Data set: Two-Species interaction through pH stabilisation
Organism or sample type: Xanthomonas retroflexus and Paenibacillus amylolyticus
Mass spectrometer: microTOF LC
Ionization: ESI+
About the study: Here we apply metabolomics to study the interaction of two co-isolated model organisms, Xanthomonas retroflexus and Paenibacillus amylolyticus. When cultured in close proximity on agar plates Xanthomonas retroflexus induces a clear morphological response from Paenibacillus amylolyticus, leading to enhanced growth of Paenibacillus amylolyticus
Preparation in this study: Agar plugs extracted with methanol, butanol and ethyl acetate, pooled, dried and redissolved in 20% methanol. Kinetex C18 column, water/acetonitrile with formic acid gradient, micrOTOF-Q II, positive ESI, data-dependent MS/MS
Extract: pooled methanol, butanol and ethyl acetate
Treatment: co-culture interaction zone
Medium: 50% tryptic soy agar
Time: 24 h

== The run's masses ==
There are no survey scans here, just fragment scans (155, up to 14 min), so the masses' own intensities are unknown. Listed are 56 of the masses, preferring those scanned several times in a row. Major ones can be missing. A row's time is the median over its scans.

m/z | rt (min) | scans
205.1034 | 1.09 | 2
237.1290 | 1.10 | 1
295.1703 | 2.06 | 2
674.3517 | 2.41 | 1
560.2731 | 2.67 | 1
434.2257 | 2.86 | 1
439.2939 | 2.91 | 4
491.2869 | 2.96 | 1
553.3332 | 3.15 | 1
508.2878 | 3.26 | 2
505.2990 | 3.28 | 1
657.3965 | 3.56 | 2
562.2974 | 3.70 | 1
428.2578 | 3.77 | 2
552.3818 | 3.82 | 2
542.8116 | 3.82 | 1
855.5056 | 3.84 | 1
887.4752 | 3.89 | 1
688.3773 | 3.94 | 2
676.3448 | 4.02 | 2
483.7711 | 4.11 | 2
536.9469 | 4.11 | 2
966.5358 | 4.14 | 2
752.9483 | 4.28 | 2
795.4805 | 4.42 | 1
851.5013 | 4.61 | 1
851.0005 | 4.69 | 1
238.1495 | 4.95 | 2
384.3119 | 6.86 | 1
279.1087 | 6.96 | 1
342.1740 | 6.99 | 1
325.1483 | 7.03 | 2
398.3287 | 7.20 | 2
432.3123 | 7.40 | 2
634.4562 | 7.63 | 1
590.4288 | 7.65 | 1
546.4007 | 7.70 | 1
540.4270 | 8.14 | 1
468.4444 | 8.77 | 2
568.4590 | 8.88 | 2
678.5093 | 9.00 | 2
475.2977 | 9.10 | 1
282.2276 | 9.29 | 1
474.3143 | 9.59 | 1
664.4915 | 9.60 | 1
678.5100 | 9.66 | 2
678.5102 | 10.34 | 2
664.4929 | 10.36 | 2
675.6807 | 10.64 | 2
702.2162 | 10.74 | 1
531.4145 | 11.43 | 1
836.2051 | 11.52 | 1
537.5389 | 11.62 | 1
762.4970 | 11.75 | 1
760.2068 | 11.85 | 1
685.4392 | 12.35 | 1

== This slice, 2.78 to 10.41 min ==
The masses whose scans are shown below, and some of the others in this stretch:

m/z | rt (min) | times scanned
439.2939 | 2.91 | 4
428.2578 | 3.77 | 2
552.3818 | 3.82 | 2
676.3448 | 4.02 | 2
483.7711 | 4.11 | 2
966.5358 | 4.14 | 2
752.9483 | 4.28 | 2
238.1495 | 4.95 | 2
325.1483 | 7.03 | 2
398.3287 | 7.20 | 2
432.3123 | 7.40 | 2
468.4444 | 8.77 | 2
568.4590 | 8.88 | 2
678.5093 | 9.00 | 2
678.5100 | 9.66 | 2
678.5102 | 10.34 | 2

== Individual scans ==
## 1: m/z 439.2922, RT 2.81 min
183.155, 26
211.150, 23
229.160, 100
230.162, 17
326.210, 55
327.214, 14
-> Fragments: 229.160 C16H21O+, 211.150 C16H19+. Ion C22H39N4O5+, likely [M+H]+ of C22H38N4O5; structure open. Confidence 0.98.
Chance of each structure for C22H38N4O5 [M+H]+: 13% CC(C)CC(N)C(=O)N1CCCC1C(=O)N1CCCC1C(=O)NC(CC(C)C)C(=O)O; 6% CCC(C)C(N)C(=O)N1CCCC1C(=O)N1CCCC1C(=O)NC(CC(C)C)C(=O)O (in silico); 5% CCC(C)C(N)C(=O)N1CCCC1C(=O)N1CCCC1C(=O)NC(C(=O)O)C(C)CC (in silico); 4% CCC(C)C(NC(=O)C1CCCN1C(=O)C1CCCN1C(=O)C(N)CC(C)C)C(=O)O (in silico); 72% something else

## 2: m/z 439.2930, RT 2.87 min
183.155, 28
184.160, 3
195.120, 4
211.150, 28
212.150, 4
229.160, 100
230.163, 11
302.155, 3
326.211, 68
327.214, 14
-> Assigned product ions: 229.160 C16H21O+, 211.150 C16H19+. Ion C22H39N4O5+, likely [M+H]+ of C22H38N4O5; structure open. Confidence 0.93.
Chance of each structure for C22H38N4O5 [M+H]+: 9% CC(C)CC(N)C(=O)N1CCCC1C(=O)N1CCCC1C(=O)NC(CC(C)C)C(=O)O; 7% CCC(C)C(N)C(=O)N1CCCC1C(=O)N1CCCC1C(=O)NC(CC(C)C)C(=O)O (in silico); 4% CCC(C)C(NC(=O)C1CCCN1C(=O)C1CCCN1C(=O)C(N)CC(C)C)C(=O)O (in silico); 4% CCC(C)C(N)C(=O)N1CCCC1C(=O)N1CCCC1C(=O)NC(C(=O)O)C(C)CC (in silico); 76% something else

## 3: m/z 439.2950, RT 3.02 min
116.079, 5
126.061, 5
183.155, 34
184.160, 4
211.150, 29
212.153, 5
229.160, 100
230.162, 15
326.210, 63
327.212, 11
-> Assigned ions: 229.160 C16H21O+, 211.150 C16H19+. Ion C22H39N4O5+, likely [M+H]+ of C22H38N4O5; structure open. Confidence 0.98.
Chance of each structure for C22H38N4O5 [M+H]+: 9% CC(C)CC(N)C(=O)N1CCCC1C(=O)N1CCCC1C(=O)NC(CC(C)C)C(=O)O; 7% CCC(C)C(N)C(=O)N1CCCC1C(=O)N1CCCC1C(=O)NC(CC(C)C)C(=O)O (in silico); 4% CCC(C)C(NC(=O)C1CCCN1C(=O)C1CCCN1C(=O)C(N)CC(C)C)C(=O)O (in silico); 4% CCC(C)C(N)C(=O)N1CCCC1C(=O)N1CCCC1C(=O)NC(C(=O)O)C(C)CC (in silico); 76% something else

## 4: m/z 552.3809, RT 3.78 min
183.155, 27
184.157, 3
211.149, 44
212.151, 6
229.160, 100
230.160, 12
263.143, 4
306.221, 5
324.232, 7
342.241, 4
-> Assigned ions: 230.160 C9H20N5O2+, 229.160 C16H21O+, 211.149 C16H19+. Ion C28H50N5O6+, likely [M+H]+ of C28H49N5O6; structure open. Confidence 0.94.
Chance of each structure for C28H49N5O6 [M+H]+: 16% CCC(C)C(N)C(=O)N1CCCC1C(=O)NC(C(=O)N1CCCC1C(=O)NC(C(=O)O)C(C)CC)C(C)CC (in silico); 5% CC(C)CC(N)C(=O)N1CCCC1C(=O)NC(CC(C)C)C(=O)N1CCCC1C(=O)NC(CC(C)C)C(=O)O; 79% something else

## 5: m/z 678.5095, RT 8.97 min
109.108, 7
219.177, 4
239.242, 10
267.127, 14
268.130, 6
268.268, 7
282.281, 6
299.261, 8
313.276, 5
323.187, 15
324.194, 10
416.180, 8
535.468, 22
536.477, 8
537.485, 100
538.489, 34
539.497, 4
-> Ion C36H73NO8P+, likely [M+H]+ of C36H72NO8P; structure open. Confidence 1.00.

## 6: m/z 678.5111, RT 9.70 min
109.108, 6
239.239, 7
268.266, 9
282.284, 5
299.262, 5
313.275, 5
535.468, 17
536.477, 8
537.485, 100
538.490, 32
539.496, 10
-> Fragment formulas: 536.477 C30H67NO4P+, 268.266 C17H34NO+. Composition C36H73NO8P+; not identified further. Confidence 0.98.

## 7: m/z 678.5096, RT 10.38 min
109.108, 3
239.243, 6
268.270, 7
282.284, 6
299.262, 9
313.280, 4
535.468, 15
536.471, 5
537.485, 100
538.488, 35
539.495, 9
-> Ion C36H73NO8P+, likely [M+H]+ of C36H72NO8P; structure open. Confidence 0.98.

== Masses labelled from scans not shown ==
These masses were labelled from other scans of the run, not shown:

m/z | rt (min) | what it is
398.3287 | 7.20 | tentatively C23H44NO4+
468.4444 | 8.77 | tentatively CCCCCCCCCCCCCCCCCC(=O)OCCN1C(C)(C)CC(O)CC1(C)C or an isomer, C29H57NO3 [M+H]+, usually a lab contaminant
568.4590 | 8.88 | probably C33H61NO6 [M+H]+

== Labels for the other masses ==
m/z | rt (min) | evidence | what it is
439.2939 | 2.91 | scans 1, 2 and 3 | probably C22H38N4O5 [M+H]+
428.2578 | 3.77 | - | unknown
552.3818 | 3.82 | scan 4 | probably C28H49N5O6 [M+H]+
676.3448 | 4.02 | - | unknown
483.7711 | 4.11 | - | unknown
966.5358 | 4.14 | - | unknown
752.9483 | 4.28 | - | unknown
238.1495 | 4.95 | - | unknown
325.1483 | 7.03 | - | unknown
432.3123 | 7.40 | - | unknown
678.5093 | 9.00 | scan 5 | probably C36H72NO8P [M+H]+
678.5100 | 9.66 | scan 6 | C36H73NO8P+
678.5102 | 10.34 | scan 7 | probably C36H72NO8P [M+H]+